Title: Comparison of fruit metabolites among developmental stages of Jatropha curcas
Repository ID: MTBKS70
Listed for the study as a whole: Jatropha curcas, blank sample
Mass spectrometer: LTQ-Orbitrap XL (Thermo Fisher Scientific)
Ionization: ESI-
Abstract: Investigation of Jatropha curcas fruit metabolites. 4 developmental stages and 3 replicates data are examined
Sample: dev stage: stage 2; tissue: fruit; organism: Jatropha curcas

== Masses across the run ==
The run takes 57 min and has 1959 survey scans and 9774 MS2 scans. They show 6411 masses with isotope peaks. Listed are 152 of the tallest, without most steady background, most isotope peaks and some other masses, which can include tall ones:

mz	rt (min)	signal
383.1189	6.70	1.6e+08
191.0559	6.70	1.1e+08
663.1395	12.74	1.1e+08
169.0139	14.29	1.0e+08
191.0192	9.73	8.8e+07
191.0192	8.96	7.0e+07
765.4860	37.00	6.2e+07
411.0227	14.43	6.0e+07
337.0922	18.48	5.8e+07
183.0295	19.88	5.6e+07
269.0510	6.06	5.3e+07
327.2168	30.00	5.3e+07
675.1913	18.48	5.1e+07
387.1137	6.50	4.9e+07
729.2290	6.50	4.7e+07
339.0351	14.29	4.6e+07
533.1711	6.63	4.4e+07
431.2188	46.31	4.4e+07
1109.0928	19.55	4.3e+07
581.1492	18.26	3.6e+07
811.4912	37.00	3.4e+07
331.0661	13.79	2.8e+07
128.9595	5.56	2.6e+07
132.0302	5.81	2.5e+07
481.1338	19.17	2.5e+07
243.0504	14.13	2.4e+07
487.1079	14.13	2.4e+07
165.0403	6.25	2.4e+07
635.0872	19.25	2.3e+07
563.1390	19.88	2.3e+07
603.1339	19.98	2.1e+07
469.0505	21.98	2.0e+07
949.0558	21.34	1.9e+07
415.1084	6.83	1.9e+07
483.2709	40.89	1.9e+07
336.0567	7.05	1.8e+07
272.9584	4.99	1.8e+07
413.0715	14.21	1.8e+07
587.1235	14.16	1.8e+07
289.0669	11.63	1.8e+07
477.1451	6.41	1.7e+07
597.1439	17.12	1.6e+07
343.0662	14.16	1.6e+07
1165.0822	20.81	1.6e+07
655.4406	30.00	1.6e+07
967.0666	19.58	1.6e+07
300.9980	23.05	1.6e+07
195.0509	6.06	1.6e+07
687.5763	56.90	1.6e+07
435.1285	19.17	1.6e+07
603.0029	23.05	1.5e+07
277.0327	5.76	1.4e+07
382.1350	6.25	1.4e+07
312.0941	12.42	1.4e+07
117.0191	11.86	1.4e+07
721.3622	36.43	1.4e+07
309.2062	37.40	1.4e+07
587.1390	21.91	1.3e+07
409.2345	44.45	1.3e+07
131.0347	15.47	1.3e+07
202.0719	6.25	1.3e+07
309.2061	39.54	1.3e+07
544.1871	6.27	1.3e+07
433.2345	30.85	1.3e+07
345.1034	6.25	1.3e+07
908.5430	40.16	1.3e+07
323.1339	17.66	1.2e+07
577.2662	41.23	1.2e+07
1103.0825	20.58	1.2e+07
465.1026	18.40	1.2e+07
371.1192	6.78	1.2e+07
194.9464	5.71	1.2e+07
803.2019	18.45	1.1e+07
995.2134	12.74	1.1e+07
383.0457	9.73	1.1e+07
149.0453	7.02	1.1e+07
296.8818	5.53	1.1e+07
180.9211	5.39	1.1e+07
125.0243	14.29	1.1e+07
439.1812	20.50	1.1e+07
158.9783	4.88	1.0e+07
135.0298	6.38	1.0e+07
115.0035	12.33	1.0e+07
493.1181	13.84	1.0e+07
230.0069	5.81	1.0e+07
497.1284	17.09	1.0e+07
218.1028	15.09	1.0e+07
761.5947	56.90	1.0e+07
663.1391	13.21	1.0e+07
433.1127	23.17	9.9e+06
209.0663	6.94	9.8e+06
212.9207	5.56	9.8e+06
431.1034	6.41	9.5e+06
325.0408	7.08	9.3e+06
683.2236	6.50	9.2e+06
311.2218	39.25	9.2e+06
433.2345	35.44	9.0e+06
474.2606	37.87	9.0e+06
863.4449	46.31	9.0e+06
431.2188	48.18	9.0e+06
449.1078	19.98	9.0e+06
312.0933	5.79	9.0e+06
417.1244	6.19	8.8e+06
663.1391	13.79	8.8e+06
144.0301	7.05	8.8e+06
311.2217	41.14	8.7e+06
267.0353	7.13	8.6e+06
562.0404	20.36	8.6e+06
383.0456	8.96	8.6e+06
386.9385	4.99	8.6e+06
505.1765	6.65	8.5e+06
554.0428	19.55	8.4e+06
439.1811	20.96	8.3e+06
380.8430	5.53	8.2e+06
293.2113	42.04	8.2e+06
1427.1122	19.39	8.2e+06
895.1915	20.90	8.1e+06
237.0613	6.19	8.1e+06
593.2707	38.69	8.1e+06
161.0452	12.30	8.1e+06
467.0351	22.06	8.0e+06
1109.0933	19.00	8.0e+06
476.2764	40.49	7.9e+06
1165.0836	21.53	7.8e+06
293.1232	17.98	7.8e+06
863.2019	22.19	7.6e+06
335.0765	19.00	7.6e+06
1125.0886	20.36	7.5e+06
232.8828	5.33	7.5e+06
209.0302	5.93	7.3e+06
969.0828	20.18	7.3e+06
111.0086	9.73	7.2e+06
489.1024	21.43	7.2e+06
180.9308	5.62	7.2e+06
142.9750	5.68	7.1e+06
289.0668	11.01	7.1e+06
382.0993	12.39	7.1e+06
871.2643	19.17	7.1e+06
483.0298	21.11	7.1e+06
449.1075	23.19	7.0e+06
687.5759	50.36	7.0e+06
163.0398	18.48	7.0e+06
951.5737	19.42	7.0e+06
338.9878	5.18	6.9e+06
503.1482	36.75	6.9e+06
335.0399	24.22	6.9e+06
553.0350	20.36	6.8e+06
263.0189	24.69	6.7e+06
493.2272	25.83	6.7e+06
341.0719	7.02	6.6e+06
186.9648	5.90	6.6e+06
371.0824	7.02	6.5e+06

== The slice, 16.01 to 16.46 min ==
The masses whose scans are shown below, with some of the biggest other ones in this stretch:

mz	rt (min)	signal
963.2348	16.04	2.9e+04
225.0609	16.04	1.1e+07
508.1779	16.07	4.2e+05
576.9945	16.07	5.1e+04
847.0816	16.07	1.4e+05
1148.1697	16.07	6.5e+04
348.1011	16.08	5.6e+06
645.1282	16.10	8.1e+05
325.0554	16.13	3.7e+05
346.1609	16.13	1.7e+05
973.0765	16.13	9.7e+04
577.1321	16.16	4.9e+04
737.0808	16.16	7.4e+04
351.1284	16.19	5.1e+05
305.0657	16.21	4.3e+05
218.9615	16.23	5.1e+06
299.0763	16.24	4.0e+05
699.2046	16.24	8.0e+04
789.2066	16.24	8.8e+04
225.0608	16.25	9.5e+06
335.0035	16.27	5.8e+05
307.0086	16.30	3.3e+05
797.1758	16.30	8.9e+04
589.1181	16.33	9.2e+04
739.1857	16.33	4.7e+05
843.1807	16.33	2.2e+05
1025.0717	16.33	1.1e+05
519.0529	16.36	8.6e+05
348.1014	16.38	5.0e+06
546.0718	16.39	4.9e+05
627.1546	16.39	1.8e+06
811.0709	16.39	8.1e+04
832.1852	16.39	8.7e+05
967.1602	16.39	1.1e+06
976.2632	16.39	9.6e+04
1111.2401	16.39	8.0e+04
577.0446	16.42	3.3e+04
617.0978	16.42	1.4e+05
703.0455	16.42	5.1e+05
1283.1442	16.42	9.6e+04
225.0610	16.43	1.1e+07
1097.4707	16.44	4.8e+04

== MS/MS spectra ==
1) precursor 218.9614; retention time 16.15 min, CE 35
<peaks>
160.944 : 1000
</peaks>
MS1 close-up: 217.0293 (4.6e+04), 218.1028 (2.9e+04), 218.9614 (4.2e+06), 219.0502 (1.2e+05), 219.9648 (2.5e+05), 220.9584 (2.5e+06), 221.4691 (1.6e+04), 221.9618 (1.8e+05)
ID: Best ion formula, uncertain: C8H5Cl2O3-. This scan alone may not settle the call. Some main peaks are unassigned, so the spectrum may be mixed.

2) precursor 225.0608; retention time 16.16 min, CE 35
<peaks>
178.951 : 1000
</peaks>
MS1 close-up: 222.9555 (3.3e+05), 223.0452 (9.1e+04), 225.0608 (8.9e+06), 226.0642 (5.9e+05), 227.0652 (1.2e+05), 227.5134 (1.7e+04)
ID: Best ion formula, uncertain: C7H13O8-. This scan alone may not settle the call. Some main peaks are unassigned, so the spectrum may be mixed.

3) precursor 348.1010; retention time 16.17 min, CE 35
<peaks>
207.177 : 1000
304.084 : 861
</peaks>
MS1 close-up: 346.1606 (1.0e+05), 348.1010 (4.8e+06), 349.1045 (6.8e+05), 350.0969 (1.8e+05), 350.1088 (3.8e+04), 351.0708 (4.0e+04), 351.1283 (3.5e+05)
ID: Best ion formula, uncertain: C16H18N3O4S-. This scan alone may not settle the call. Some main peaks are unassigned, so the spectrum may be mixed.

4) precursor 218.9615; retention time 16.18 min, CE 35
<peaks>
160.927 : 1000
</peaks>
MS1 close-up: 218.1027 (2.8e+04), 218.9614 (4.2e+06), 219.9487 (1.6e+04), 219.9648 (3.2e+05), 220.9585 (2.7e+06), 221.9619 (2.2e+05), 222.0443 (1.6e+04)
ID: Best ion formula, uncertain: C8H5Cl2O3-. Some main peaks are unassigned, so the spectrum may be mixed.

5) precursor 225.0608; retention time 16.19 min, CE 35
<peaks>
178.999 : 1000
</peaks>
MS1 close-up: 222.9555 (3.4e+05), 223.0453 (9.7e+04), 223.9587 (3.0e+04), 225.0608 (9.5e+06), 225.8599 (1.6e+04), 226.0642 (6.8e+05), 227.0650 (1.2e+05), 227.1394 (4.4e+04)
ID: Best ion formula, uncertain: C7H13O8-. This scan alone may not settle the call. Some main peaks are unassigned, so the spectrum may be mixed.

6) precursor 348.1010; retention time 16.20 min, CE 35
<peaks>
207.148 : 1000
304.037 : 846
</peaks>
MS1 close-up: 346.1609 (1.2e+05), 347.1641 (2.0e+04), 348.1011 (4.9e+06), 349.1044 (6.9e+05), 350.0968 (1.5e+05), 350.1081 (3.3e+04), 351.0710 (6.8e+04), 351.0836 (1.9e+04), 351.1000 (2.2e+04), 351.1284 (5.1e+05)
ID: Best ion formula, uncertain: C16H18N3O4S-. This scan alone may not settle the call. Some main peaks are unassigned, so the spectrum may be mixed.

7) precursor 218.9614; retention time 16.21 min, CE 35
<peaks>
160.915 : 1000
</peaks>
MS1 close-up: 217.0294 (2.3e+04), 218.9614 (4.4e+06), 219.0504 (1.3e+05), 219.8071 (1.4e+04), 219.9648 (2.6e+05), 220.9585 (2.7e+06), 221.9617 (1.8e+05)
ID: Ion formula C8H5Cl2O3-; adduct and structure open. This scan alone may not settle the call. Some main peaks are unassigned, so the spectrum may be mixed.

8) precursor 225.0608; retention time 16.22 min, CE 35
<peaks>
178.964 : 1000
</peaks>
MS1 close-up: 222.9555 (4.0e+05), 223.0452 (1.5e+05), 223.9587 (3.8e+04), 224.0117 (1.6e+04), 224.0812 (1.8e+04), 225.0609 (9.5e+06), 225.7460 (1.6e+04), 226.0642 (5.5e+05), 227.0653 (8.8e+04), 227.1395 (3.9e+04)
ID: Best ion formula, uncertain: C7H13O8-. This scan alone may not settle the call. Some main peaks are unassigned, so the spectrum may be mixed.

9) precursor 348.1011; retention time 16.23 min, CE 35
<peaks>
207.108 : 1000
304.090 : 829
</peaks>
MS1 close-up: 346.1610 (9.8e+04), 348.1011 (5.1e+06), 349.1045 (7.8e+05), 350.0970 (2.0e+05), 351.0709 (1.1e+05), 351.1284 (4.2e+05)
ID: Best ion formula, uncertain: C16H18N3O4S-. This scan alone may not settle the call.

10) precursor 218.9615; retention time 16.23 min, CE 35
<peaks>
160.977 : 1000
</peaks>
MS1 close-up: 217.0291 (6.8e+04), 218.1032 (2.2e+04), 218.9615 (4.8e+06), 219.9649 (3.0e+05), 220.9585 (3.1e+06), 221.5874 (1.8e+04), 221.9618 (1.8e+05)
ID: Best ion formula, uncertain: C8H5Cl2O3-. Some main peaks are unassigned, so the spectrum may be mixed.

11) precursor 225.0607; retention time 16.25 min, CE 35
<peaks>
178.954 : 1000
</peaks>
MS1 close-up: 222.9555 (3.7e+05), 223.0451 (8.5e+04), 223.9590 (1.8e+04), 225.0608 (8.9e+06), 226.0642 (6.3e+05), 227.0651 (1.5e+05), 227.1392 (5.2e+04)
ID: Best ion formula, uncertain: C7H13O8-. This scan alone may not settle the call. Some main peaks are unassigned, so the spectrum may be mixed.

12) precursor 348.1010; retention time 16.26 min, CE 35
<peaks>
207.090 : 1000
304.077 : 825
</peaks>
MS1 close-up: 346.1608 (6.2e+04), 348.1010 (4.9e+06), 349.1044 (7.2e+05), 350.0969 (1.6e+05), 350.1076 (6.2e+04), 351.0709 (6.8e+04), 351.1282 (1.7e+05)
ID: [M-H]- of C16H19N3O4S; a weak lead is Ampicillin, CC1(C)SC2C(NC(=O)C(N)c3ccccc3)C(=O)N2C1C(=O)O or something close to it. This scan alone may not settle the call.
Peak assignments: 304.077 C14H14N3O3S- loss of C2H4O

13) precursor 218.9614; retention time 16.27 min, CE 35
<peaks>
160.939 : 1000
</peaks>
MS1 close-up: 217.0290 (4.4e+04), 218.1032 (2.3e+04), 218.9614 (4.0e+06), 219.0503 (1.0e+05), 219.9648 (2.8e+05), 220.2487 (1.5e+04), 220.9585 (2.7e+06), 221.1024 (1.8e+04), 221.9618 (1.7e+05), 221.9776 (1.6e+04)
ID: Ion formula C8H5Cl2O3-; adduct and structure open. This scan alone may not settle the call. Some main peaks are unassigned, so the spectrum may be mixed.

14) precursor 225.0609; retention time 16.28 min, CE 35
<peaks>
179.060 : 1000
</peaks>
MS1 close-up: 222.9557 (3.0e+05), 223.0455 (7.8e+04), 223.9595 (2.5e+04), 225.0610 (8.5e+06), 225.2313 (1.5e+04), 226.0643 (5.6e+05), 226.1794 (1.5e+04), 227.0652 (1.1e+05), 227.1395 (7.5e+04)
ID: Best ion formula, uncertain: C7H13O8-. This scan alone may not settle the call. Some main peaks are unassigned, so the spectrum may be mixed.

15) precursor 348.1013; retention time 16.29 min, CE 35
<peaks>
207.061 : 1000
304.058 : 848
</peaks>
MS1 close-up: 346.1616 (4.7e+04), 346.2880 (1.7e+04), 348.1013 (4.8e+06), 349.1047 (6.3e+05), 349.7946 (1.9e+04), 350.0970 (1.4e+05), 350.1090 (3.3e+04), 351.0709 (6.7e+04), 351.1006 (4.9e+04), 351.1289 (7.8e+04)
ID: [M-H]- of C16H19N3O4S; a weak lead is Ampicillin, CC1(C)SC2C(NC(=O)C(N)c3ccccc3)C(=O)N2C1C(=O)O or something close to it. This scan alone may not settle the call.
Peak assignments: 207.061 C10H11N2OS-

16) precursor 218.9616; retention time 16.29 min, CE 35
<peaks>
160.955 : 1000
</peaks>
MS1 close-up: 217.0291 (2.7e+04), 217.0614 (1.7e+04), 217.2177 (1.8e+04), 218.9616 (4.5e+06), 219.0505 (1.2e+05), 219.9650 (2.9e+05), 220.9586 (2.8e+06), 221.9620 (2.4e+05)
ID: Ion formula C8H5Cl2O3-; adduct and structure open. Class: Benzene and substituted derivatives.
Peak assignments: 160.955 C6H3Cl2O- loss of C2H2O2

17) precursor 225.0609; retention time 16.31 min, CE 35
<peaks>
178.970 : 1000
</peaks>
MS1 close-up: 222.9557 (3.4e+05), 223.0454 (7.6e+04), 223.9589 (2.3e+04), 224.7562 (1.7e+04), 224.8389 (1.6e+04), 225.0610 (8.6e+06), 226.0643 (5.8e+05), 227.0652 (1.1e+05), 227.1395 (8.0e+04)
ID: Best ion formula, uncertain: C7H13O8-. This scan alone may not settle the call. Some main peaks are unassigned, so the spectrum may be mixed.

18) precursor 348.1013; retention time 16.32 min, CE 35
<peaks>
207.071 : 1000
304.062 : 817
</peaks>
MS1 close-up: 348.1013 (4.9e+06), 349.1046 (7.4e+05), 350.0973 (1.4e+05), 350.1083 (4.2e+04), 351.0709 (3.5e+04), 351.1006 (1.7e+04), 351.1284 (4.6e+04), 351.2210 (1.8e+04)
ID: Best ion formula, uncertain: C16H18N3O4S-. This scan alone may not settle the call.

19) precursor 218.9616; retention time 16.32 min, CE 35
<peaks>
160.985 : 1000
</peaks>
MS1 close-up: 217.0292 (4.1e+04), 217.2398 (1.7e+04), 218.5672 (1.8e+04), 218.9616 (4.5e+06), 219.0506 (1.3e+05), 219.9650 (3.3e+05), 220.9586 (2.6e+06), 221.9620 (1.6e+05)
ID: Best ion formula, uncertain: C8H5Cl2O3-. Some main peaks are unassigned, so the spectrum may be mixed.

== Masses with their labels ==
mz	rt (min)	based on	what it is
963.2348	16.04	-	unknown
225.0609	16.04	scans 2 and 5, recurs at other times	tentatively C7H13O8- (the spectrum may be mixed) (perhaps background, or a peak's tail)
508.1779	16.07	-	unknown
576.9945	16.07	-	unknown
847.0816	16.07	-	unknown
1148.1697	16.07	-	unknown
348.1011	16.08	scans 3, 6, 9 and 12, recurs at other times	tentatively Ampicillin or an isomer, C16H19N3O4S [M-H]- (perhaps background, or a peak's tail)
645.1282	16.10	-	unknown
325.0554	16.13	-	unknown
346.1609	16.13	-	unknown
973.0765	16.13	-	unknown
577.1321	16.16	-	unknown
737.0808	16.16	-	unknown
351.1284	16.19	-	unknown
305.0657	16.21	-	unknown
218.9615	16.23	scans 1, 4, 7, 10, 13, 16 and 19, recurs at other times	tentatively C8H5Cl2O3- (the spectrum may be mixed) (perhaps background, or a peak's tail)
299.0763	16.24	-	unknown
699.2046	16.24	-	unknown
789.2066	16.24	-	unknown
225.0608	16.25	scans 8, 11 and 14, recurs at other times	tentatively C7H13O8- (the spectrum may be mixed) (perhaps background, or a peak's tail)
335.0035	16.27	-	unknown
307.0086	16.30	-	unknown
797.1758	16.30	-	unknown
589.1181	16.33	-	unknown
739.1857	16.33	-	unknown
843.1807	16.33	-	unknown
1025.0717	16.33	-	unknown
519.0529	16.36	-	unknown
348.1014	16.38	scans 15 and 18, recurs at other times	tentatively Ampicillin or an isomer, C16H19N3O4S [M-H]- (perhaps background, or a peak's tail)
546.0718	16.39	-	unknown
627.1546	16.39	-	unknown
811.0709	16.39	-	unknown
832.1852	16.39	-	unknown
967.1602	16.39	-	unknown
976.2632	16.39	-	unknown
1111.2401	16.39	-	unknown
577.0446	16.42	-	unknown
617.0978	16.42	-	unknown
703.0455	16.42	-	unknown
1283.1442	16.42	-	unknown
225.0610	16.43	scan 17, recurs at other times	tentatively C7H13O8- (the spectrum may be mixed) (perhaps background, or a peak's tail)
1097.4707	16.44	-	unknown